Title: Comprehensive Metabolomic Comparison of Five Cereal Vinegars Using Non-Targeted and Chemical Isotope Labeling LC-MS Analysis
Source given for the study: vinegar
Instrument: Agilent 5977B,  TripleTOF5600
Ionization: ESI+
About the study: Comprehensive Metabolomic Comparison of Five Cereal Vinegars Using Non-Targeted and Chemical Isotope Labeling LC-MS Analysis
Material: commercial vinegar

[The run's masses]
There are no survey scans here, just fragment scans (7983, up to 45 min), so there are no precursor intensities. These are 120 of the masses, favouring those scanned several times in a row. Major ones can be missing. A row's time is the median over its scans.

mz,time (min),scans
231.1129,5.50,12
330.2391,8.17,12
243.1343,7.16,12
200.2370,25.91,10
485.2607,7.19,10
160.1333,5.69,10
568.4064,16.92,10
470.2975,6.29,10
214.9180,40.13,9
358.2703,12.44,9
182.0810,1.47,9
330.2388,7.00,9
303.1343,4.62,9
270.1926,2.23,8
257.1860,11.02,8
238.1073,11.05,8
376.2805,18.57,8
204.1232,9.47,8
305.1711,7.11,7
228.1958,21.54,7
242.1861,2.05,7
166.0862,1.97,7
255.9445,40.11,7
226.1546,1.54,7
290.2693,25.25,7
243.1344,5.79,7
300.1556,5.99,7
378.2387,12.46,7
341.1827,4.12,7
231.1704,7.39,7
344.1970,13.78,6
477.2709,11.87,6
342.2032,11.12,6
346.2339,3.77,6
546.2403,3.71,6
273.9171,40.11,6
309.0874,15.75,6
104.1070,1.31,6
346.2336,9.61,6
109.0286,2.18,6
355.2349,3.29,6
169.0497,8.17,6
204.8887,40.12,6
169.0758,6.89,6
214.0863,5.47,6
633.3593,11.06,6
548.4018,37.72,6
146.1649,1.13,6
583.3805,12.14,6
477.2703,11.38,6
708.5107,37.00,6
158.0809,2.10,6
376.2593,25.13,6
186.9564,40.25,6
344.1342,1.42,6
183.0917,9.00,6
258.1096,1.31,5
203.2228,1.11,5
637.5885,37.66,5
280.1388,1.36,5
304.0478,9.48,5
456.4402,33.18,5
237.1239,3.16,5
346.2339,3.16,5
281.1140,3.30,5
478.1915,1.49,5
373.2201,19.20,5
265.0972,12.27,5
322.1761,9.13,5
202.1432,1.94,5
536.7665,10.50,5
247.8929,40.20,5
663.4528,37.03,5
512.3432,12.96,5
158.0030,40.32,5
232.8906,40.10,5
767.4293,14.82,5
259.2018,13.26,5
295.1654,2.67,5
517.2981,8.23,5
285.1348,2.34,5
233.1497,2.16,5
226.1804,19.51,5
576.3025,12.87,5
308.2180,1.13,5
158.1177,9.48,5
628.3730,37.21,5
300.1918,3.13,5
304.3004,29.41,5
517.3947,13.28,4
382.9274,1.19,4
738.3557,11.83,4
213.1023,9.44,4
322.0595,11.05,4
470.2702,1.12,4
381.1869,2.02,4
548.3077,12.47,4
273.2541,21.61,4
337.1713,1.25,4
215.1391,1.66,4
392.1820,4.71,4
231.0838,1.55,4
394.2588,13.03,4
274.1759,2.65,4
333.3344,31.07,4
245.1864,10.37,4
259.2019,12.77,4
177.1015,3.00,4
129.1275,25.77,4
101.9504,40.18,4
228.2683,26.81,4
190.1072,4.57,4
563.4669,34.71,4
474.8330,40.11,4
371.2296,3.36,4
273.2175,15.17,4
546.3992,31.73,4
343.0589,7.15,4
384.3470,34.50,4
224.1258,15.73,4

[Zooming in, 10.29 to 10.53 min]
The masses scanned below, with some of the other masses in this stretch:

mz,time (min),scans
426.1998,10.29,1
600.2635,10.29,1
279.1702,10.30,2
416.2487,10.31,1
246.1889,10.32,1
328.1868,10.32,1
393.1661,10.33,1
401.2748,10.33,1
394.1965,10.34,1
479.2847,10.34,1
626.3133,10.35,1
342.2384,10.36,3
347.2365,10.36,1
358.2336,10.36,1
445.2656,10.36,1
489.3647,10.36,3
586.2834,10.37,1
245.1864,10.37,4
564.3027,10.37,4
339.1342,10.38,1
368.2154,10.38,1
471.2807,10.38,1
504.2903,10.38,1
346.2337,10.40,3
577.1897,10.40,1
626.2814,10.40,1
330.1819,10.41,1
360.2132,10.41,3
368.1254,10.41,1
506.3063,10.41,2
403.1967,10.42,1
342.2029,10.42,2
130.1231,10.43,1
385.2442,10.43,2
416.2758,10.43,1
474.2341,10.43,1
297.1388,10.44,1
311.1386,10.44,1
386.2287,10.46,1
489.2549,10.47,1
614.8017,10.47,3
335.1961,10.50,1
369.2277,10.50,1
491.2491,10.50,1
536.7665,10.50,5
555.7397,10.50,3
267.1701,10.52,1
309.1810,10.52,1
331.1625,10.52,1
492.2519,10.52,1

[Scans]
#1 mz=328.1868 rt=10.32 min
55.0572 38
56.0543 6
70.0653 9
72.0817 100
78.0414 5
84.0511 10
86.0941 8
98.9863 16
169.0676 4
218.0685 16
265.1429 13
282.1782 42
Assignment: Small ions: 72.0817 C4H10N+, 70.0653 C4H8N+.

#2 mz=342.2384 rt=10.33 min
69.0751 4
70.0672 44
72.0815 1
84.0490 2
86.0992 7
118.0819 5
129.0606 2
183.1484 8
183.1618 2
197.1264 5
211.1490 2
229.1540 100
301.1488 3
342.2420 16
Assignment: C17H32N3O4+; most likely C17H31N3O4 as [M+H]+. No structure assigned. This scan alone may not settle the call. Confidence 0.75.
Ranked candidates for C17H31N3O4 [M+H]+:
- diprotin A, CCC(C)C(N)C(=O)N1CCCC1C(=O)NC(C(=O)O)C(C)CC: 0.17
- other: 0.83

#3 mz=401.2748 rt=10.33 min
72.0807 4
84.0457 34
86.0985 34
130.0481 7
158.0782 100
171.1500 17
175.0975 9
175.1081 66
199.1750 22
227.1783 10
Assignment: C19H37N4O5+; most likely C19H36N4O5 as [M+H]+. No structure assigned.

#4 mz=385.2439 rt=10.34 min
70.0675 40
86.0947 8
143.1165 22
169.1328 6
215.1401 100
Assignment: C18H33N4O5+; most likely C18H32N4O5 as [M+H]+. No structure assigned. Confidence 0.81.
Ranked candidates for C18H32N4O5 [M+H]+:
- CCC(C)C(NC(=O)CN)C(=O)N1CCCC1C(=O)NC(C(=O)O)C(C)C (in silico): 0.07
- CCCC(NC(=O)C1CCCN1C(=O)C(NC(=O)CN)C(C)CC)C(=O)O (in silico): 0.04
- CC(C)CC(NC(=O)CN)C(=O)N1CCCC1C(=O)NC(C(=O)O)C(C)C (in silico): 0.04
- CC(=O)NC(CCCCN)C(=O)N1CCCC1C(=O)NC(C(=O)O)C(C)C (in silico): 0.03
- other: 0.82

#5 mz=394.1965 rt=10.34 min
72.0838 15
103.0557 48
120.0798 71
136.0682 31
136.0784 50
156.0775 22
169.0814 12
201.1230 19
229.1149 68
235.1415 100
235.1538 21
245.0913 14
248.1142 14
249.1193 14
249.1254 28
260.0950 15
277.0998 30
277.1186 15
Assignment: Best ion formula, uncertain: C19H28N3O6+. Confidence 0.53.
Ranked candidates for C19H27N3O6 [M+H]+:
- Phe-Glu-Val, CC(C)C(NC(=O)C(CCC(=O)O)NC(=O)C(N)Cc1ccccc1)C(=O)O: 0.36
- CCCC(N)C(=O)NC(CC(=O)O)C(=O)NC(Cc1ccccc1)C(=O)OC: 0.03
- other: 0.61

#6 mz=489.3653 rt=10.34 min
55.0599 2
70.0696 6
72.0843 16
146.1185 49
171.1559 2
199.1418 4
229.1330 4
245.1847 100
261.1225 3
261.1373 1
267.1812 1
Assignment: The ion is C24H49N4O6+. Confidence 0.99. Class: Carboxylic acids and derivatives.

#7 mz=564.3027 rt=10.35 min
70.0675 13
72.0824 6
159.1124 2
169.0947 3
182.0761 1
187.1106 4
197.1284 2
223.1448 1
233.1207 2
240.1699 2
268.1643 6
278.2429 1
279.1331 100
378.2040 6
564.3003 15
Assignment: [M+H]+ of C27H41N5O8; a weak lead is CC(C)C(NC(=O)C(N)CO)C(=O)NC(C(=O)N1CCCC1C(=O)NC(Cc1ccc(O)cc1)C(=O)O)C(C)C or something close to it. Confidence 0.52. Class: Polypeptides.
Ranked candidates for C27H41N5O8 [M+H]+:
- CC(C)C(NC(=O)C(N)CO)C(=O)NC(C(=O)N1CCCC1C(=O)NC(Cc1ccc(O)cc1)C(=O)O)C(C)C: 0.13
- CC(C)C(N)C(=O)NC(CO)C(=O)NC(C(=O)N1CCCC1C(=O)NC(Cc1ccc(O)cc1)C(=O)O)C(C)C (in silico): 0.09
- other: 0.78

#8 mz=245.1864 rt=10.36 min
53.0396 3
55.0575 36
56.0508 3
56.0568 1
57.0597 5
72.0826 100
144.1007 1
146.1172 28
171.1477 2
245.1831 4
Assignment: Best ion formula, uncertain: C12H25N2O3+. This scan alone may not settle the call. Much of the strong signal is not assigned to this ion.

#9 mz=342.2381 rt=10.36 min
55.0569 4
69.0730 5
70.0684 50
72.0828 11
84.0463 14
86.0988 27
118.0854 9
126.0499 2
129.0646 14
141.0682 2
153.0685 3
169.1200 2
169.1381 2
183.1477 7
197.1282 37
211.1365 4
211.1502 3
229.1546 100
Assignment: C17H32N3O4+; most likely C17H31N3O4 as [M+H]+. No structure assigned. Confidence 0.80.
Ranked candidates for C17H31N3O4 [M+H]+:
- diprotin A, CCC(C)C(N)C(=O)N1CCCC1C(=O)NC(C(=O)O)C(C)CC: 0.24
- other: 0.76

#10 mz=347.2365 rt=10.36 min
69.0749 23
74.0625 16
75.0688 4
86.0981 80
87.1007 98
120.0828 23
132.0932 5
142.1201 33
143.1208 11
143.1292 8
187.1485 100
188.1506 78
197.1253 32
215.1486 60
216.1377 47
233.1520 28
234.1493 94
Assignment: The ion is C16H32N3O5+. The selected precursor is its M+1 isotope peak.

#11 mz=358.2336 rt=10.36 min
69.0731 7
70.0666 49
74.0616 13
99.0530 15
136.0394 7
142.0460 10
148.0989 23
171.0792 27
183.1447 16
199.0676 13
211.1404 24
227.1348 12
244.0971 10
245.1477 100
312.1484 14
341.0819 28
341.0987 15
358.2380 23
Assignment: Best ion formula, uncertain: C17H32N3O5+. This scan alone may not settle the call.

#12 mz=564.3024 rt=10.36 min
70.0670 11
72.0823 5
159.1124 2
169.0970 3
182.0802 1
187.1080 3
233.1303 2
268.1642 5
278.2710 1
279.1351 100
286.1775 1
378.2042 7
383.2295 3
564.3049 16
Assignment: [M+H]+ of C27H41N5O8; a weak lead is CC(C)C(NC(=O)C(N)CO)C(=O)NC(C(=O)N1CCCC1C(=O)NC(Cc1ccc(O)cc1)C(=O)O)C(C)C or something close to it. Confidence 0.52. Class: Polypeptides.
Ranked candidates for C27H41N5O8 [M+H]+:
- CC(C)C(NC(=O)C(N)CO)C(=O)NC(C(=O)N1CCCC1C(=O)NC(Cc1ccc(O)cc1)C(=O)O)C(C)C: 0.13
- CC(C)C(N)C(=O)NC(CO)C(=O)NC(C(=O)N1CCCC1C(=O)NC(Cc1ccc(O)cc1)C(=O)O)C(C)C (in silico): 0.09
- other: 0.78

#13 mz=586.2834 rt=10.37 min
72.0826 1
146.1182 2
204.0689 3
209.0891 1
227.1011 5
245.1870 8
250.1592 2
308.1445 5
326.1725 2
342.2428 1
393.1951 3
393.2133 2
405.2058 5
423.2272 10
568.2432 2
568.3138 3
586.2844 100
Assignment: Elutes with scan 7, and the two masses fit one molecule, C27H41N5O8, as [M+H]+ there and [M+Na]+ here. [M+Na]+ of C27H41N5O8; a weak lead is CC(C)C(NC(=O)C(N)CO)C(=O)NC(C(=O)N1CCCC1C(=O)NC(Cc1ccc(O)cc1)C(=O)O)C(C)C or something close to it. Confidence 0.51. Class: Polypeptides. Another ion of the same compound would help confirm this.

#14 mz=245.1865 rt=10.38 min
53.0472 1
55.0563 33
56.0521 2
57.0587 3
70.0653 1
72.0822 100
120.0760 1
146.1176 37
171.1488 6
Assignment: Best ion formula, uncertain: C12H25N2O3+. This scan alone may not settle the call.

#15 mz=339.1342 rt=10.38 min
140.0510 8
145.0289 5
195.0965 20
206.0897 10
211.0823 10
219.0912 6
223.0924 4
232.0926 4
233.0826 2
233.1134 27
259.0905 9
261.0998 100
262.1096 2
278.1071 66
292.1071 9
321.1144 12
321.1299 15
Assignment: C19H19N2O4+; most likely C19H18N2O4 as [M+H]+. No structure assigned. Confidence 0.91.

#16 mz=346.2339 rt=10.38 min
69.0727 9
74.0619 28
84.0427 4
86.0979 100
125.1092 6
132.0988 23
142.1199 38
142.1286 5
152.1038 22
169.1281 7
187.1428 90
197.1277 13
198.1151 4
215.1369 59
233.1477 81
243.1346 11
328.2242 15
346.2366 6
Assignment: Neutral losses: H2O to 328.2242. Best ion formula, uncertain: C16H32N3O5+. This scan alone may not settle the call.

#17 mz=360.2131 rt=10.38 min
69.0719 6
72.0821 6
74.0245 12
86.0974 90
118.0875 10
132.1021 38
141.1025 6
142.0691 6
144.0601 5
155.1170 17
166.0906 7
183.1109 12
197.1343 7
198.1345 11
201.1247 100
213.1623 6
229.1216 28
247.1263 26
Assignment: C16H30N3O6+; most likely C16H29N3O6 as [M+H]+. No structure assigned. Confidence 0.95.
Ranked candidates for C16H29N3O6 [M+H]+:
- Ile-Asp-Ile, CCC(C)C(N)C(=O)NC(CC(=O)O)C(=O)NC(C(=O)O)C(C)CC: 0.13
- Leu-Asp-Ile, CCC(C)C(NC(=O)C(CC(=O)O)NC(=O)C(N)CC(C)C)C(=O)O: 0.08
- Ile-Asp-Leu, CCC(C)C(N)C(=O)NC(CC(=O)O)C(=O)NC(CC(C)C)C(=O)O: 0.06
- Leu-Asp-Leu, CC(C)CC(N)C(=O)NC(CC(=O)O)C(=O)NC(CC(C)C)C(=O)O: 0.06
- other: 0.67

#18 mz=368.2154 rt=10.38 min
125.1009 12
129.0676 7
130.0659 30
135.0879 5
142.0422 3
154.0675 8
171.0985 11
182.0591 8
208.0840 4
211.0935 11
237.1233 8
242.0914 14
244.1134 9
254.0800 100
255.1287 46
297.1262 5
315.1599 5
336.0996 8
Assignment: The ion is C16H31N3NaO5+. Another ion of the same compound would help confirm this. Much of the strong signal is not assigned to this ion.

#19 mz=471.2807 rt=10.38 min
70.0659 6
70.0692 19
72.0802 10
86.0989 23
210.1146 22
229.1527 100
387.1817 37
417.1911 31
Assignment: Best ion formula, uncertain: C22H39N4O7+.

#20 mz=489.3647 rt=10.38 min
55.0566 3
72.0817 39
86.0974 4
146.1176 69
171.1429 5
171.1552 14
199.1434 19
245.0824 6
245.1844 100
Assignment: The ion is C24H49N4O6+. Confidence 0.99. Class: Carboxylic acids and derivatives.

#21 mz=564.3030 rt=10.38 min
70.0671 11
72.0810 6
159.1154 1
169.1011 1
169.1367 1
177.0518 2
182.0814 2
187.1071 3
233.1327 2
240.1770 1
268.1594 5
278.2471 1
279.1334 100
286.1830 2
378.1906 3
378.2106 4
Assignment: [M+H]+ of C27H41N5O8; a weak lead is CC(C)C(NC(=O)C(N)CO)C(=O)NC(C(=O)N1CCCC1C(=O)NC(Cc1ccc(O)cc1)C(=O)O)C(C)C or something close to it. Confidence 0.52. Class: Polypeptides.
Ranked candidates for C27H41N5O8 [M+H]+:
- CC(C)C(NC(=O)C(N)CO)C(=O)NC(C(=O)N1CCCC1C(=O)NC(Cc1ccc(O)cc1)C(=O)O)C(C)C: 0.13
- CC(C)C(N)C(=O)NC(CO)C(=O)NC(C(=O)N1CCCC1C(=O)NC(Cc1ccc(O)cc1)C(=O)O)C(C)C (in silico): 0.09
- other: 0.78

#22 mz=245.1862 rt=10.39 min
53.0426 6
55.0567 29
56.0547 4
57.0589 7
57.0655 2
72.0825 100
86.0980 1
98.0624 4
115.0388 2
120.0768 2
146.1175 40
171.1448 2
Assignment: Best ion formula, uncertain: C12H25N2O3+. This scan alone may not settle the call. Much of the strong signal is not assigned to this ion.

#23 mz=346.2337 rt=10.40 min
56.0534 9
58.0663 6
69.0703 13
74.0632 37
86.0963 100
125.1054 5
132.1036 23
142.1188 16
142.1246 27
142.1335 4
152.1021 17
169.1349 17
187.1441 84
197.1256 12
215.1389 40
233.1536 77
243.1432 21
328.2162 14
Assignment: C16H32N3O5+; most likely C16H31N3O5 as [M+H]+. No structure assigned. Confidence 0.96. Class: Polypeptides.
Ranked candidates for C16H31N3O5 [M+H]+:
- Thr-Ile-Ile, CCC(C)C(NC(=O)C(NC(=O)C(N)C(C)O)C(C)CC)C(=O)O: 0.13
- Thr-Ile-Leu, CCC(C)C(NC(=O)C(N)C(C)O)C(=O)NC(CC(C)C)C(=O)O: 0.07
- Thr-Leu-Ile, CCC(C)C(NC(=O)C(CC(C)C)NC(=O)C(N)C(C)O)C(=O)O: 0.05
- other: 0.75

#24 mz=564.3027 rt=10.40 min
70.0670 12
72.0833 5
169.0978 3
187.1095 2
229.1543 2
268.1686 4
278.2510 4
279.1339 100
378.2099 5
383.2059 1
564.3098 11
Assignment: [M+H]+ of C27H41N5O8; a weak lead is CC(C)C(NC(=O)C(N)CO)C(=O)NC(C(=O)N1CCCC1C(=O)NC(Cc1ccc(O)cc1)C(=O)O)C(C)C or something close to it. Confidence 0.52. Class: Polypeptides.
Ranked candidates for C27H41N5O8 [M+H]+:
- CC(C)C(NC(=O)C(N)CO)C(=O)NC(C(=O)N1CCCC1C(=O)NC(Cc1ccc(O)cc1)C(=O)O)C(C)C: 0.13
- CC(C)C(N)C(=O)NC(CO)C(=O)NC(C(=O)N1CCCC1C(=O)NC(Cc1ccc(O)cc1)C(=O)O)C(C)C (in silico): 0.09
- other: 0.78

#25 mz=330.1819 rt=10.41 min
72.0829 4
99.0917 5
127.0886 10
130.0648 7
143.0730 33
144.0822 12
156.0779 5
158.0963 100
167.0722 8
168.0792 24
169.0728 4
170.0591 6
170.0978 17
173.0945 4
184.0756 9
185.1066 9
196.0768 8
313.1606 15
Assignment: C18H24N3O3+; most likely C18H23N3O3 as [M+H]+. No structure assigned. Confidence 0.98.
Ranked candidates for C18H23N3O3 [M+H]+:
- CC1NC(C(=O)NC(C(=O)O)C(C)C)Cc2c1[nH]c1ccccc21 (in silico): 0.13
- other: 0.87

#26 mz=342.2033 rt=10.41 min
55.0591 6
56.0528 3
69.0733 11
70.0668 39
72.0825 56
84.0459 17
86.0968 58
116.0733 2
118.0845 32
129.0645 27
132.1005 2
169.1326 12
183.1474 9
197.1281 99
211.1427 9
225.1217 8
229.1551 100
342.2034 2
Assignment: C16H28N3O5+; most likely C16H27N3O5 as [M+H]+. No structure assigned. Confidence 0.89.

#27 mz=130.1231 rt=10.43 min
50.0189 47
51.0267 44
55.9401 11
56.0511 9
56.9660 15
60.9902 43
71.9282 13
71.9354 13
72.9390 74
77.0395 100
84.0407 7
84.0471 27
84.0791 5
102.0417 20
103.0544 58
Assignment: Best ion formula, uncertain: C7H16NO+. Much of the strong signal is not assigned to this ion.

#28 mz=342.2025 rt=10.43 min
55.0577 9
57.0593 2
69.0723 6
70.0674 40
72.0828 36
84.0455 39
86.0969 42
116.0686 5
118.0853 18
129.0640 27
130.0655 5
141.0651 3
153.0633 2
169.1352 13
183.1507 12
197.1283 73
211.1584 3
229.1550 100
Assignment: C16H28N3O5+; most likely C16H27N3O5 as [M+H]+. No structure assigned. Confidence 0.88.

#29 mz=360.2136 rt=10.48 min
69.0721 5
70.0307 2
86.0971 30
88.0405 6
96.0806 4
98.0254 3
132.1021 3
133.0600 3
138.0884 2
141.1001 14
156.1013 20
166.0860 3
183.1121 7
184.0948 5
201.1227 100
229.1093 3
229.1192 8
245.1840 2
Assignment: C16H30N3O6+; most likely C16H29N3O6 as [M+H]+. No structure assigned. Confidence 0.91.
Ranked candidates for C16H29N3O6 [M+H]+:
- Ile-Asp-Ile, CCC(C)C(N)C(=O)NC(CC(=O)O)C(=O)NC(C(=O)O)C(C)CC: 0.13
- Leu-Asp-Ile, CCC(C)C(NC(=O)C(CC(=O)O)NC(=O)C(N)CC(C)C)C(=O)O: 0.08
- Ile-Asp-Leu, CCC(C)C(N)C(=O)NC(CC(=O)O)C(=O)NC(CC(C)C)C(=O)O: 0.06
- Leu-Asp-Leu, CC(C)CC(N)C(=O)NC(CC(=O)O)C(=O)NC(CC(C)C)C(=O)O: 0.06
- other: 0.67

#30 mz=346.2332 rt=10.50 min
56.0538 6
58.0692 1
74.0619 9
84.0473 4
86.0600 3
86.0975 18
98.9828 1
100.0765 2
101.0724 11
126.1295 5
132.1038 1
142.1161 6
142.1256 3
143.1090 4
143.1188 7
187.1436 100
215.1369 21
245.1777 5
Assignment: C16H32N3O5+; most likely C16H31N3O5 as [M+H]+. No structure assigned. Confidence 0.90. Class: Polypeptides. This scan alone may not settle the call.
Ranked candidates for C16H31N3O5 [M+H]+:
- Thr-Ile-Ile, CCC(C)C(NC(=O)C(NC(=O)C(N)C(C)O)C(C)CC)C(=O)O: 0.12
- Thr-Ile-Leu, CCC(C)C(NC(=O)C(N)C(C)O)C(=O)NC(CC(C)C)C(=O)O: 0.07
- Thr-Leu-Ile, CCC(C)C(NC(=O)C(CC(C)C)NC(=O)C(N)C(C)O)C(=O)O: 0.05
- other: 0.76

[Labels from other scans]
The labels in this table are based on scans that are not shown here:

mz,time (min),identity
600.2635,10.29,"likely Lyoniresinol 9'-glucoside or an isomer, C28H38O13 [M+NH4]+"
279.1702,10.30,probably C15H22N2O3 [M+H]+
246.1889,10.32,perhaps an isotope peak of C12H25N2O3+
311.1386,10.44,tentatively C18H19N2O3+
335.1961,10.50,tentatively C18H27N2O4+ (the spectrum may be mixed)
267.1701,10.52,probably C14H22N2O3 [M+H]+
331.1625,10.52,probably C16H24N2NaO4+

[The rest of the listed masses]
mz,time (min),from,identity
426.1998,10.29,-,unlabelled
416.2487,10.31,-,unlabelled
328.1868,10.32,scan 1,unlabelled
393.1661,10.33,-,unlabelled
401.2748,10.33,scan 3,probably C19H36N4O5 [M+H]+
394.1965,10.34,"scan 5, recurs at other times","tentatively C19H28N3O6+ (perhaps background, or a peak's tail)"
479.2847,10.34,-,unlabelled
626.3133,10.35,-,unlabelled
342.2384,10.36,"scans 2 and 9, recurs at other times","probably C17H31N3O4 [M+H]+ (perhaps background, or a peak's tail)"
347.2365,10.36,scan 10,perhaps an isotope peak of C16H32N3O5+
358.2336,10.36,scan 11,tentatively C17H32N3O5+
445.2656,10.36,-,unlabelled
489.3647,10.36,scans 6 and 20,C24H49N4O6+
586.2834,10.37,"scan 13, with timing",probably [M+Na]+ of the molecule that gives 564.3027 (C27H41N5O8)
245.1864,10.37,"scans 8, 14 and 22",tentatively C12H25N2O3+ (the spectrum may be mixed)
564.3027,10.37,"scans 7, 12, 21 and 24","tentatively CC(C)C(NC(=O)C(N)CO)C(=O)NC(C(=O)N1CCCC1C(=O)NC(Cc1ccc(O)cc1)C(=O)O)C(C)C or an isomer, C27H41N5O8 [M+H]+"
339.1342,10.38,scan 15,probably C19H18N2O4 [M+H]+
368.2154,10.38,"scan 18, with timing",probably [M+Na]+ of the molecule that gives 346.2337 (C16H31N3O5)
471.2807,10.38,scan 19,tentatively C22H39N4O7+
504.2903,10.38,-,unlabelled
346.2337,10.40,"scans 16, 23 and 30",probably C16H31N3O5 [M+H]+
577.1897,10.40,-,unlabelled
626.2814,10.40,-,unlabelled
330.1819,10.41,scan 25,probably C18H23N3O3 [M+H]+
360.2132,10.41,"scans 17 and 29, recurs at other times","probably C16H29N3O6 [M+H]+ (perhaps background, or a peak's tail)"
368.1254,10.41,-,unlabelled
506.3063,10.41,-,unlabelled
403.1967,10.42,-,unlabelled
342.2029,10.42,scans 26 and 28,probably C16H27N3O5 [M+H]+
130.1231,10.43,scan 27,tentatively C7H16NO+ (the spectrum may be mixed)
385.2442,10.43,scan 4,probably C18H32N4O5 [M+H]+
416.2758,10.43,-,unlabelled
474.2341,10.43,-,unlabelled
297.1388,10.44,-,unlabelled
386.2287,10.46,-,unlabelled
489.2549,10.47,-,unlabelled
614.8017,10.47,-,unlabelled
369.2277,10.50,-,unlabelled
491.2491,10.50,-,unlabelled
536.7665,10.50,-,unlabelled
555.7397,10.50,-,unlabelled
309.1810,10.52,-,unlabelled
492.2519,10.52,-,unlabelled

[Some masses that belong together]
- At 10.37 min, 2 masses probably come from one molecule, tentatively CC(C)C(NC(=O)C(N)CO)C(=O)NC(C(=O)N1CCCC1C(=O)NC(Cc1ccc(O)cc1)C(=O)O)C(C)C or an isomer (C27H41N5O8): 564.3027 [M+H]+ and 586.2834 [M+Na]+.
- At 10.40 min, 2 masses probably come from one molecule, C16H31N3O5: 346.2337 [M+H]+ and 368.2154 [M+Na]+.